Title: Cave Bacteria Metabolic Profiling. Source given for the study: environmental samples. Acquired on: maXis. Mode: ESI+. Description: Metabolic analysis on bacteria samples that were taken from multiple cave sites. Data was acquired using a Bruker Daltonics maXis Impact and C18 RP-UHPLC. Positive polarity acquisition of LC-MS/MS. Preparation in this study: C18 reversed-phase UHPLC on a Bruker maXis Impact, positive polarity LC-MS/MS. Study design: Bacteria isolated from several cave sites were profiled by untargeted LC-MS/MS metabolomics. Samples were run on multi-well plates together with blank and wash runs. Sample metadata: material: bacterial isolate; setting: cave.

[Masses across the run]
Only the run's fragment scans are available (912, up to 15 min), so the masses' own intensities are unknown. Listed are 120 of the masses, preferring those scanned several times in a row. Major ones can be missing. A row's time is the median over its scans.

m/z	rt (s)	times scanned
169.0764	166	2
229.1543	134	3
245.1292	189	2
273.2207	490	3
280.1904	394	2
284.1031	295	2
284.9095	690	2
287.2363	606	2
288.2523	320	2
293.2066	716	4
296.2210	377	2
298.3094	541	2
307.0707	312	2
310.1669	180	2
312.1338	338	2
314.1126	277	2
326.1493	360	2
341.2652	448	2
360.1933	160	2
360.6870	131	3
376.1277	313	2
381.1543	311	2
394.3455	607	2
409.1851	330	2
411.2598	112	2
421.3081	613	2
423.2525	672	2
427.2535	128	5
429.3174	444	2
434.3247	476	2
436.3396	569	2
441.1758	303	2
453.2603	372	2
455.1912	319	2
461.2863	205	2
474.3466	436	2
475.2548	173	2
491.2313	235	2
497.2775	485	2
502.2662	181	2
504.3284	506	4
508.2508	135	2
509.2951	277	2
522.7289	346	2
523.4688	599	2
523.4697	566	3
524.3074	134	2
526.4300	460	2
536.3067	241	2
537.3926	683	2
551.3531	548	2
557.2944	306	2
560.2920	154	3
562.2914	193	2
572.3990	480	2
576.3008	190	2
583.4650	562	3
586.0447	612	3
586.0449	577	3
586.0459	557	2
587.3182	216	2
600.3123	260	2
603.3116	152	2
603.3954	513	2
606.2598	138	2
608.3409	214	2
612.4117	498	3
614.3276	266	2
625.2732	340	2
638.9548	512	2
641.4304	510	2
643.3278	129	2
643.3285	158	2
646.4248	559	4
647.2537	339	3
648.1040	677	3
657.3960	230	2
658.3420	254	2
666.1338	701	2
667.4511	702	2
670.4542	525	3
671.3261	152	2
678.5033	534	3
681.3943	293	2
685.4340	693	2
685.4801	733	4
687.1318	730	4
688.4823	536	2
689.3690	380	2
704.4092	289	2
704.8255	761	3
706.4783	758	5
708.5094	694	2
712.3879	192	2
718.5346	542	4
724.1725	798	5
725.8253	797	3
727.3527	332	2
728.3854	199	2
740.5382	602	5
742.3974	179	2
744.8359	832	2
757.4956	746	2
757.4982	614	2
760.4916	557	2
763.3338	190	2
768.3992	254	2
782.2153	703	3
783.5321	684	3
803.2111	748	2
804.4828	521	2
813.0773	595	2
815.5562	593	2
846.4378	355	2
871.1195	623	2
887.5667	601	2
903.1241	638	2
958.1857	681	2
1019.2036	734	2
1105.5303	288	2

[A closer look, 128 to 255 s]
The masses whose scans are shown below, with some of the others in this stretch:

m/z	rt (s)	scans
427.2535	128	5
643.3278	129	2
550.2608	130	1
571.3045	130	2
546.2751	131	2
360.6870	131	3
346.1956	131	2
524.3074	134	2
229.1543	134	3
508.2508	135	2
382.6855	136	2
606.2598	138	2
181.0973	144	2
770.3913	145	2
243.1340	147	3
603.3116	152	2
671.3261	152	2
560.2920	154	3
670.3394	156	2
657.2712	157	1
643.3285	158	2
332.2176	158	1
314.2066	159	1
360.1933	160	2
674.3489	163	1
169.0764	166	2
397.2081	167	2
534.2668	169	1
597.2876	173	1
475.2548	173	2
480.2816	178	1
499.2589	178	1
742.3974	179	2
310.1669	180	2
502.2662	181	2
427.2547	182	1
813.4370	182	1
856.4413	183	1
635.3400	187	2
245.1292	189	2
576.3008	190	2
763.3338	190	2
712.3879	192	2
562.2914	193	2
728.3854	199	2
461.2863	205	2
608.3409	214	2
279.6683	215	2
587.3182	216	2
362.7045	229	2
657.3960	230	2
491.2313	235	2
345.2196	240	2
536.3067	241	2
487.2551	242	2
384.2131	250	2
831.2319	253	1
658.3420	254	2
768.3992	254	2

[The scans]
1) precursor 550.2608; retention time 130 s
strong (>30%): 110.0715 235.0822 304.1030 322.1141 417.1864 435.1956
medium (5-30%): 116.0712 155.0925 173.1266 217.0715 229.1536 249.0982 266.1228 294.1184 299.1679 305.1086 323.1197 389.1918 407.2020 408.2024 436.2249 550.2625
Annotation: Ion C24H36N7O8+, likely [M+H]+ of C24H35N7O8; structure open. This scan alone may not settle the call. Confidence 0.75.
Peak assignments:
  550.2625 C24H36N7O8+ precursor
  435.1956 C19H27N6O6+ (C5H9NO2 lost)
  229.1536 C11H21N2O3+
  155.0925 C6H11N4O+
  116.0712 C5H10NO2+
  110.0715 C5H8N3+

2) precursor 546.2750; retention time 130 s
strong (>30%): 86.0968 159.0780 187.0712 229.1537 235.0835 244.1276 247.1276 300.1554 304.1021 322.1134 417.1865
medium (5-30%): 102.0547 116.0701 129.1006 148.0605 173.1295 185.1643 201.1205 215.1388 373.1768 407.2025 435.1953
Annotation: Ion C23H40N5O10+, likely [M+H]+ of C23H39N5O10; structure open. This scan alone may not settle the call. Confidence 0.92.
Peak assignments:
  435.1953 C18H31N2O10+ (C5H9N3 lost)
  417.1865 C18H29N2O9+ (C5H11N3O lost)
  373.1768 C20H25N2O5+
  322.1134 C12H20NO9+
  300.1554 C13H22N3O5+
  247.1276 C10H19N2O5+
  229.1537 C11H21N2O3+
  215.1388 C10H19N2O3+
  187.0712 C7H11N2O4+
  185.1643 C10H21N2O+
  173.1295 C8H17N2O2+
  159.0780 C6H11N2O3+
  116.0701 C5H10NO2+
  102.0547 C4H8NO2+
  86.0968 C5H12N+

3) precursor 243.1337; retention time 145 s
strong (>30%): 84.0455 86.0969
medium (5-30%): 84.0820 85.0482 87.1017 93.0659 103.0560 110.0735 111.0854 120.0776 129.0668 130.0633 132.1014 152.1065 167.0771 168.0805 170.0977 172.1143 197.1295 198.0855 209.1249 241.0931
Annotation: Best ion formula, uncertain: C11H19N2O4+. Confidence 0.70. Likely class: Carboxylic acids and derivatives.
Ranked candidates for C11H18N2O4 [M+H]+:
  Pyroglutamylleucine, CC(C)CC(NC(=O)C1CCC(=O)N1)C(=O)O 0.10
  none of these 0.90
Peak assignments:
  197.1295 C10H17N2O2+ (CH2O2 lost)
  152.1065 C9H14NO+ (C2H5NO3 lost)
  132.1014 C6H14NO2+ (C5H5NO2 lost)
  129.0668 C5H9N2O2+ (C6H10O2 lost)
  103.0560 C8H7+
  93.0659 C2H9N2O2+ (C9H10O2 lost)
  86.0969 C5H12N+ (C6H7NO4 lost)
  84.0820 C5H10N+ (C6H9NO4 lost)
  84.0455 C4H6NO+ (C7H13NO3 lost)

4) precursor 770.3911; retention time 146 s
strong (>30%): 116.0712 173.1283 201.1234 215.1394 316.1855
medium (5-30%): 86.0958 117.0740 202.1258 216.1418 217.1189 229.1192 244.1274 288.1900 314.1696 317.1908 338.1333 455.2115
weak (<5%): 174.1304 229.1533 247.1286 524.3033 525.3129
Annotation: Small ions: 116.0712 C5H10NO2+, 86.0958 C5H12N+. Formula: undetermined. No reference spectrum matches.

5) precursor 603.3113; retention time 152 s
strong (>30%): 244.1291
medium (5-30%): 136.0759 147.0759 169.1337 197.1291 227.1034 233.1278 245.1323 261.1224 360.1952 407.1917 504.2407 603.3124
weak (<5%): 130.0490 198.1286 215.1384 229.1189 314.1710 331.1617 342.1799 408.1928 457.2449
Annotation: Best ion formula, uncertain: C29H43N6O8+. This scan alone may not settle the call. Confidence 0.72.
Ranked candidates for C29H42N6O8 [M+H]+:
  CC(C)C(N)C(=O)N1CCCC1C(=O)NC(Cc1ccc(O)cc1)C(=O)N1CCCC1C(=O)NC(CCC(N)=O)C(=O)O 0.24
  CC(C)C(NC(=O)C1CCCN1)C(=O)NC(Cc1ccc(O)cc1)C(=O)NC(CCC(N)=O)C(=O)N1CCCC1C(=O)O (in silico) 0.03
  none of these 0.73
Peak assignments:
  603.3124 C29H43N6O8+ precursor
  504.2407 C24H34N5O7+ (C5H9NO lost)
  244.1291 C10H18N3O4+
  233.1278 C13H17N2O2+
  197.1291 C10H17N2O2+
  169.1337 C9H17N2O+
  147.0759 C5H11N2O3+
  136.0759 C8H10NO+
  130.0490 C5H8NO3+

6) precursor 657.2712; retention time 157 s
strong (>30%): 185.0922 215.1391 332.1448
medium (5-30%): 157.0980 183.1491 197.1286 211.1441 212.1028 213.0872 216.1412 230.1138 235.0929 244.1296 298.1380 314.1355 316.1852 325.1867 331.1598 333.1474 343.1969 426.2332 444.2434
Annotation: Ion C27H41N6O13+, likely [M+H]+ of C27H40N6O13; structure open. Confidence 0.88.
Ranked candidates for C27H40N6O13 [M+H]+:
  CC(C)C(NC(=O)C(CC(=O)O)NC(=O)C1CCC(=O)N1)C(=O)N1CCCC1C(=O)NC(CO)C(=O)NC(CCC(=O)O)C(=O)O (in silico) 0.14
  none of these 0.86
Peak assignments:
  244.1296 C10H18N3O4+
  230.1138 C9H16N3O4+
  215.1391 C10H19N2O3+
  212.1028 C9H14N3O3+
  211.1441 C11H19N2O2+
  197.1286 C10H17N2O2+
  185.0922 C8H13N2O3+
  183.1491 C10H19N2O+
  157.0980 C7H13N2O2+

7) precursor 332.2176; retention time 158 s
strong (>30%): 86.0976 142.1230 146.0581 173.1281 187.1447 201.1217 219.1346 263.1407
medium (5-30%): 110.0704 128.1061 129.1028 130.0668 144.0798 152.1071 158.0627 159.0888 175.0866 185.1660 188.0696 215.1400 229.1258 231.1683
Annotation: Ion C15H30N3O5+, likely [M+H]+ of C15H29N3O5; structure open. This scan alone may not settle the call. Confidence 0.84.
Ranked candidates for C15H29N3O5 [M+H]+:
  Leu-Thr-Val, CC(C)CC(N)C(=O)NC(C(=O)NC(C(=O)O)C(C)C)C(C)O 0.06
  Ile-Thr-Val, CCC(C)C(N)C(=O)NC(C(=O)NC(C(=O)O)C(C)C)C(C)O 0.04
  none of these 0.90
Peak assignments:
  231.1683 C11H23N2O3+ (C4H7NO2 lost)
  219.1346 C9H19N2O4+ (C6H11NO lost)
  215.1400 C10H19N2O3+ (C5H11NO2 lost)
  201.1217 C9H17N2O3+ (C6H13NO2 lost)
  187.1447 C9H19N2O2+ (C6H11NO3 lost)
  185.1660 C10H21N2O+ (C5H9NO4 lost)
  175.0866 C10H11N2O+
  173.1281 C8H17N2O2+ (C7H13NO3 lost)
  152.1071 C9H14NO+ (C6H16N2O4 lost)
  144.0798 C10H10N+
  142.1230 C8H16NO+ (C7H14N2O4 lost)
  130.0668 C9H8N+
  129.1028 C6H13N2O+
  128.1061 C7H14NO+
  110.0704 C5H8N3+
  86.0976 C5H12N+

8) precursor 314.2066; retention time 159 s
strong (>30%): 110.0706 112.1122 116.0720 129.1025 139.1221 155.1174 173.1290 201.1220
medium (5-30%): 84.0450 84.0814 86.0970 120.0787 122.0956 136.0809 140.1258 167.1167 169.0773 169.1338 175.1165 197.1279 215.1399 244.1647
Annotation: The ion is C15H28N3O4+. Confidence 0.91. Likely class: Carboxylic acids and derivatives. This scan alone may not settle the call.
Peak assignments:
  244.1647 C11H22N3O3+ (C4H6O lost)
  215.1399 C10H19N2O3+ (C5H9NO lost)
  201.1220 C9H17N2O3+ (C6H11NO lost)
  197.1279 C10H17N2O2+ (C5H11NO2 lost)
  173.1290 C8H17N2O2+ (C7H11NO2 lost)
  169.1338 C9H17N2O+ (C6H11NO3 lost)
  169.0773 C11H9N2+
  167.1167 C9H15N2O+ (C6H13NO3 lost)
  155.1174 C8H15N2O+ (C7H13NO3 lost)
  139.1221 C8H15N2+ (C7H13NO4 lost)
  129.1025 C6H13N2O+ (C9H15NO3 lost)
  122.0956 C8H12N+ (C7H16N2O4 lost)
  116.0720 C5H10NO2+ (C10H18N2O2 lost)
  112.1122 C7H14N+
  110.0706 C5H8N3+
  86.0970 C5H12N+
  84.0814 C5H10N+
  84.0450 C4H6NO+

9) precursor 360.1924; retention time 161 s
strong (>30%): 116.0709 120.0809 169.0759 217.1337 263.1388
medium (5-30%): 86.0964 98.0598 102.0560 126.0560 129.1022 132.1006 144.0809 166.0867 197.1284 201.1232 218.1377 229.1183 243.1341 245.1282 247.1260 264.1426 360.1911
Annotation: Tentatively Pro-Phe-Pro, O=C(NC(Cc1ccccc1)C(=O)N1CCCC1C(=O)O)C1CCCN1 or a related isomer (C19H25N3O4, [M+H]+). Confidence 0.51.
Ranked candidates for C19H25N3O4 [M+H]+:
  Pro-Phe-Pro, O=C(NC(Cc1ccccc1)C(=O)N1CCCC1C(=O)O)C1CCCN1 0.37
  Phe-Pro-Pro, NC(Cc1ccccc1)C(=O)N1CCCC1C(=O)N1CCCC1C(=O)O 0.07
  Pro-Pro-Phe, O=C(O)C(Cc1ccccc1)NC(=O)C1CCCN1C(=O)C1CCCN1 0.03
  none of these 0.53
Peak assignments:
  360.1911 C19H26N3O4+ precursor
  263.1388 C14H19N2O3+ (C5H7NO lost)
  247.1260 C17H15N2+
  245.1282 C14H17N2O2+ (C5H9NO2 lost)
  243.1341 C11H19N2O4+ (C8H7N lost)
  229.1183 C10H17N2O4+ (C9H9N lost)
  217.1337 C13H17N2O+ (C6H9NO3 lost)
  201.1232 C9H17N2O3+ (C10H9NO lost)
  197.1284 C10H17N2O2+ (C9H9NO2 lost)
  169.0759 C11H9N2+ (C8H17NO4 lost)
  166.0867 C9H12NO2+ (C10H14N2O2 lost)
  144.0809 C10H10N+
  132.1006 C6H14NO2+
  129.1022 C6H13N2O+
  126.0560 C6H8NO2+
  120.0809 C8H10N+
  116.0709 C5H10NO2+
  102.0560 C4H8NO2+
  98.0598 C5H8NO+
  86.0964 C5H12N+

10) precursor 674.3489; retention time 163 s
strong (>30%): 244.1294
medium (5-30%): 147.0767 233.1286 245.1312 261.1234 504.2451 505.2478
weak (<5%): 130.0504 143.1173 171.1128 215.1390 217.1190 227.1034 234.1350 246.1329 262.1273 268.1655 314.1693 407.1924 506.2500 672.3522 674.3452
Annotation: Tentatively CC(N)C(=O)NC(C(=O)N1CCCC1C(=O)NC(Cc1ccc(O)cc1)C(=O)N1CCCC1C(=O)NC(CCC(N)=O)C(=O)O)C(C)C or a related isomer (C32H47N7O9, [M+H]+). Confidence 0.50.
Peak assignments:
  674.3452 C32H48N7O9+ precursor
  268.1655 C13H22N3O3+
  261.1234 C14H17N2O3+
  233.1286 C13H17N2O2+
  147.0767 C5H11N2O3+

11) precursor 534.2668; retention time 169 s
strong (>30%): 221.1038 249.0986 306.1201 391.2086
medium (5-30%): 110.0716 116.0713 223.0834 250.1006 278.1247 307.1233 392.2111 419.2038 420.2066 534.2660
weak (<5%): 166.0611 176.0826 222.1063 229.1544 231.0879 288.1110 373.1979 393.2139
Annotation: Ion C24H36N7O7+, likely [M+H]+ of C24H35N7O7; structure open. Confidence 0.78. Likely class: Polypeptides.
Ranked candidates for C24H35N7O7 [M+H]+:
  CC(C)CC(NC(=O)CNC(=O)C(Cc1cnc[nH]1)NC(=O)C1CCC(=O)N1)C(=O)N1CCCC1C(=O)O (in silico) 0.08
  CCC(C)C(NC(=O)CNC(=O)C(Cc1cnc[nH]1)NC(=O)C1CCC(=O)N1)C(=O)N1CCCC1C(=O)O (in silico) 0.05
  none of these 0.87
Peak assignments:
  534.2660 C24H36N7O7+ precursor
  306.1201 C13H16N5O4+
  116.0713 C5H10NO2+
  110.0716 C5H8N3+

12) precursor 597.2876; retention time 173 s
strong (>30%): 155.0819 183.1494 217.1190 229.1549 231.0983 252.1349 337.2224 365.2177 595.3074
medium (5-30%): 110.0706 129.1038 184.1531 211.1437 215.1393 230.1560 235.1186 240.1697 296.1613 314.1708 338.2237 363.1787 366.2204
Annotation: Ion C26H41N6O10+, likely [M+H]+ of C26H40N6O10; structure open. Confidence 0.75.
Peak assignments:
  252.1349 C12H18N3O3+
  240.1697 C12H22N3O2+
  229.1549 C11H21N2O3+
  215.1393 C10H19N2O3+
  211.1437 C11H19N2O2+
  183.1494 C10H19N2O+
  155.0819 C7H11N2O2+
  129.1038 C6H13N2O+
  110.0706 C5H8N3+

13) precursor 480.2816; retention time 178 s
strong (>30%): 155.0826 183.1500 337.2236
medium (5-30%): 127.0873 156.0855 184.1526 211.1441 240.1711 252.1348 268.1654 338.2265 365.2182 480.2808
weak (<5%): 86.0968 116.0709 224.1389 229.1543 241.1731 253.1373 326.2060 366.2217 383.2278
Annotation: Tentatively CCC(C)C(NC(=O)C1CCCN1C(=O)CNC(=O)C1CCCN1)C(=O)N1CCCC1C(=O)O or a related isomer (C23H37N5O6, [M+H]+). Confidence 0.57.
Peak assignments:
  480.2808 C23H38N5O6+ precursor
  365.2182 C18H29N4O4+ (C5H9NO2 lost)
  337.2236 C17H29N4O3+ (C6H9NO3 lost)
  268.1654 C13H22N3O3+
  252.1348 C12H18N3O3+
  240.1711 C12H22N3O2+
  211.1441 C11H19N2O2+
  183.1500 C10H19N2O+
  155.0826 C7H11N2O2+
  127.0873 C6H11N2O+
  116.0709 C5H10NO2+

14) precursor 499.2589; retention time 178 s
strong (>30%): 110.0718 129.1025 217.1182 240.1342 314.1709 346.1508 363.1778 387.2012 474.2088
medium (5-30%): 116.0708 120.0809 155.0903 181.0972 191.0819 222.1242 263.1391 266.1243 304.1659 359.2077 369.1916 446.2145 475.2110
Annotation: Best ion formula, uncertain: C20H35N8O7+. This spectrum alone may not be enough to confirm it. Confidence 0.53.
Peak assignments:
  446.2145 C20H28N7O5+ (2 H2O + NH3 lost)
  387.2012 C15H27N6O6+ (C5H8N2O lost)
  346.1508 C11H20N7O6+ (C9H15NO lost)
  304.1659 C16H22N3O3+ (C4H13N5O4 lost)
  240.1342 C11H18N3O3+
  222.1242 C11H16N3O2+
  191.0819 C10H11N2O2+
  181.0972 C9H13N2O2+
  129.1025 C6H13N2O+
  120.0809 C8H10N+
  116.0708 C5H10NO2+
  110.0718 C5H8N3+

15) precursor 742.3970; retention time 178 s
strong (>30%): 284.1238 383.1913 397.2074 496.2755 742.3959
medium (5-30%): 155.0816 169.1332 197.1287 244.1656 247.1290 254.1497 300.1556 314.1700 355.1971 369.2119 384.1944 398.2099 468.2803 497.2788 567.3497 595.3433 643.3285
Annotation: Tentatively CCC(C)C(NC(=O)C(CCC(=O)O)NC(=O)CNC(=O)C1CCCN1C(=O)C(N)C(C)C)C(=O)NC(C(=O)NC(CCC(=O)O)C(=O)O)C(C)C or a related isomer (C33H55N7O12, [M+H]+). Confidence 0.62.
Peak assignments:
  742.3959 C33H56N7O12+ precursor
  643.3285 C28H47N6O11+ (C5H9NO lost)
  254.1497 C12H20N3O3+
  244.1656 C11H22N3O3+
  197.1287 C10H17N2O2+
  169.1332 C9H17N2O+
  155.0816 C7H11N2O2+

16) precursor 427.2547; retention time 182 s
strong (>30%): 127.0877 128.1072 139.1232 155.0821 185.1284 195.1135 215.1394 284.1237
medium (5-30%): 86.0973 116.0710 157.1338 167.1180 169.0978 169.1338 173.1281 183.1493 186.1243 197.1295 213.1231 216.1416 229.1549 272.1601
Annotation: Small ions: 116.0710 C5H10NO2+, 86.0973 C5H12N+. Formula: undetermined. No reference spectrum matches.

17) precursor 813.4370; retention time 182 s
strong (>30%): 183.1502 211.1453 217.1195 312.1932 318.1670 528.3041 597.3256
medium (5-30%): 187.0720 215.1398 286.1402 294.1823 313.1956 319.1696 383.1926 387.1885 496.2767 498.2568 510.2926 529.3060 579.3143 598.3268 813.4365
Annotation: Ion C36H61N8O13+, likely [M+H]+ of C36H60N8O13; structure open. Confidence 0.81.
Peak assignments:
  813.4365 C36H61N8O13+ precursor
  215.1398 C10H19N2O3+
  211.1453 C11H19N2O2+
  183.1502 C10H19N2O+

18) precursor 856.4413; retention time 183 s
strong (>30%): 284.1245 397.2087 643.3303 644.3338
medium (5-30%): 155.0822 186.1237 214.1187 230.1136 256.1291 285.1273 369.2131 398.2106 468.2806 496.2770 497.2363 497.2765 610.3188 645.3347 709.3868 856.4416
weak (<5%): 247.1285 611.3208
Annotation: Ion C37H62N9O14+, likely [M+H]+ of C37H61N9O14; structure open. Confidence 0.85. Likely class: Carboxylic acids and derivatives.
Ranked candidates for C37H61N9O14 [M+H]+:
  CCC(C)C(NC(=O)C(CCC(=O)O)NC(=O)CNC(=O)C1CCCN1C(=O)C(NC(=O)C(N)CC(N)=O)C(C)C)C(=O)NC(C(=O)NC(CCC(=O)O)C(=O)O)C(C)C (in silico) 0.07
  CC(C)CC(NC(=O)C(CCC(=O)O)NC(=O)CNC(=O)C1CCCN1C(=O)C(NC(=O)C(N)CC(N)=O)C(C)C)C(=O)NC(C(=O)NC(CCC(=O)O)C(=O)O)C(C)C (in silico) 0.04
  none of these 0.89
Peak assignments:
  856.4416 C37H62N9O14+ precursor
  214.1187 C9H16N3O3+
  186.1237 C8H16N3O2+
  155.0822 C7H11N2O2+

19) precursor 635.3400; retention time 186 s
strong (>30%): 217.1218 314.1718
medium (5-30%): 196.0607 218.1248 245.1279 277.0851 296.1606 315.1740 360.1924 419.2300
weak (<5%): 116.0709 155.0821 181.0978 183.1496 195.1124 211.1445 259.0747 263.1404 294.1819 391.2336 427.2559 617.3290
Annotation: Ion C28H48N6NaO9+, likely [M+Na]+ of C28H48N6O9; structure open. Another ion of the same compound would help confirm this. Confidence 0.83.
Peak assignments:
  183.1496 C10H19N2O+

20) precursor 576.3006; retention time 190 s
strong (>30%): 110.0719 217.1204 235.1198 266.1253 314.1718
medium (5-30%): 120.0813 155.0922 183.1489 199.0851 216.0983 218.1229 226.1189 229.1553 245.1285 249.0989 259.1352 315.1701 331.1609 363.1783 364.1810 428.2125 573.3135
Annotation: Best ion formula, uncertain: C26H43N5NaO8+. Another ion of the same compound would help confirm this. Confidence 0.58.
Peak assignments:
  120.0813 C8H10N+
  110.0719 C5H8N3+

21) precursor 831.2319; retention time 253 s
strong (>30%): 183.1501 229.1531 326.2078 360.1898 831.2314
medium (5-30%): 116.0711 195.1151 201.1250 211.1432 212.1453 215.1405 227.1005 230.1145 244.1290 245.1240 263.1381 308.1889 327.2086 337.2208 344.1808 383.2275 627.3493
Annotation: Small ions: 116.0711 C5H10NO2+. Formula: undetermined. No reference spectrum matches.

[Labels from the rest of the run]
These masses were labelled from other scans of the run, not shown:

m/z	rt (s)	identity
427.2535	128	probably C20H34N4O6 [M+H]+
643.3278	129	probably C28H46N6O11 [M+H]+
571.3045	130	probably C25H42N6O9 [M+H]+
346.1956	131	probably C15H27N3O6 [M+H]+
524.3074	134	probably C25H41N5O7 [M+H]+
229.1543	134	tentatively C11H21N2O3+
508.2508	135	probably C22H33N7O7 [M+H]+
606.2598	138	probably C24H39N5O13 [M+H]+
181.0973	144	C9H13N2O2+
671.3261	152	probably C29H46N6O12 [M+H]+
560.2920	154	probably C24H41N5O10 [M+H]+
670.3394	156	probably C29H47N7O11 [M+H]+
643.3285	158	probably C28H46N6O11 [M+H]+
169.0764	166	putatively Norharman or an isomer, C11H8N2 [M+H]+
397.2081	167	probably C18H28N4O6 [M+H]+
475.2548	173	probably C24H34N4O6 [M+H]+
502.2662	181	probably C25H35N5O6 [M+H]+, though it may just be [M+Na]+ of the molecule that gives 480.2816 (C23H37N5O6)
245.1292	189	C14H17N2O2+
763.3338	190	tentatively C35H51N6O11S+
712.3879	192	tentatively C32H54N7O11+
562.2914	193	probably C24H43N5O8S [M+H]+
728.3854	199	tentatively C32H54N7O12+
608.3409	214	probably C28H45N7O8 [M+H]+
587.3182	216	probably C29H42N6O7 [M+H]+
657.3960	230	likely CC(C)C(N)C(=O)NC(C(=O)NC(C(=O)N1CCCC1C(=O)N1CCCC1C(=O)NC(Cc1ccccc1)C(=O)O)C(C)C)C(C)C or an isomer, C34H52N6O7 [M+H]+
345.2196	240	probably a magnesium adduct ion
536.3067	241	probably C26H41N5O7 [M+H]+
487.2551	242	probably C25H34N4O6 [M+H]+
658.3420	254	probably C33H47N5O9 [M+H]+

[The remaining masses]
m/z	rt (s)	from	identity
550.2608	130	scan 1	probably C24H35N7O8 [M+H]+
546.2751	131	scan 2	probably C23H39N5O10 [M+H]+
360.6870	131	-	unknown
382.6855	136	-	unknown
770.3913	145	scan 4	unknown
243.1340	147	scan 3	tentatively C11H19N2O4+
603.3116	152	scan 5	tentatively C29H43N6O8+
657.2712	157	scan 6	probably C27H40N6O13 [M+H]+
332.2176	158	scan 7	probably C15H29N3O5 [M+H]+
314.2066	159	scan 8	probably C15H28N3O4+
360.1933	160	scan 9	tentatively Pro-Phe-Pro or an isomer, C19H25N3O4 [M+H]+
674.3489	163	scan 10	tentatively CC(N)C(=O)NC(C(=O)N1CCCC1C(=O)NC(Cc1ccc(O)cc1)C(=O)N1CCCC1C(=O)NC(CCC(N)=O)C(=O)O)C(C)C or an isomer, C32H47N7O9 [M+H]+
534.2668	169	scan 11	probably C24H35N7O7 [M+H]+
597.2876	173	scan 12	probably C26H40N6O10 [M+H]+
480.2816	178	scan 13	tentatively CCC(C)C(NC(=O)C1CCCN1C(=O)CNC(=O)C1CCCN1)C(=O)N1CCCC1C(=O)O or an isomer, C23H37N5O6 [M+H]+
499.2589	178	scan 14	tentatively C20H35N8O7+
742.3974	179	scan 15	tentatively CCC(C)C(NC(=O)C(CCC(=O)O)NC(=O)CNC(=O)C1CCCN1C(=O)C(N)C(C)C)C(=O)NC(C(=O)NC(CCC(=O)O)C(=O)O)C(C)C or an isomer, C33H55N7O12 [M+H]+
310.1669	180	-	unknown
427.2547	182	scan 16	unknown
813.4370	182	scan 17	probably C36H60N8O13 [M+H]+
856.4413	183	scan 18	probably C37H61N9O14 [M+H]+
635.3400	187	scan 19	probably C28H48N6O9 [M+Na]+
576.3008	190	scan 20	tentatively C26H43N5NaO8+
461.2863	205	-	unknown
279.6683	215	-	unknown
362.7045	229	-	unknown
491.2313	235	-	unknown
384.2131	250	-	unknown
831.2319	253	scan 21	unknown
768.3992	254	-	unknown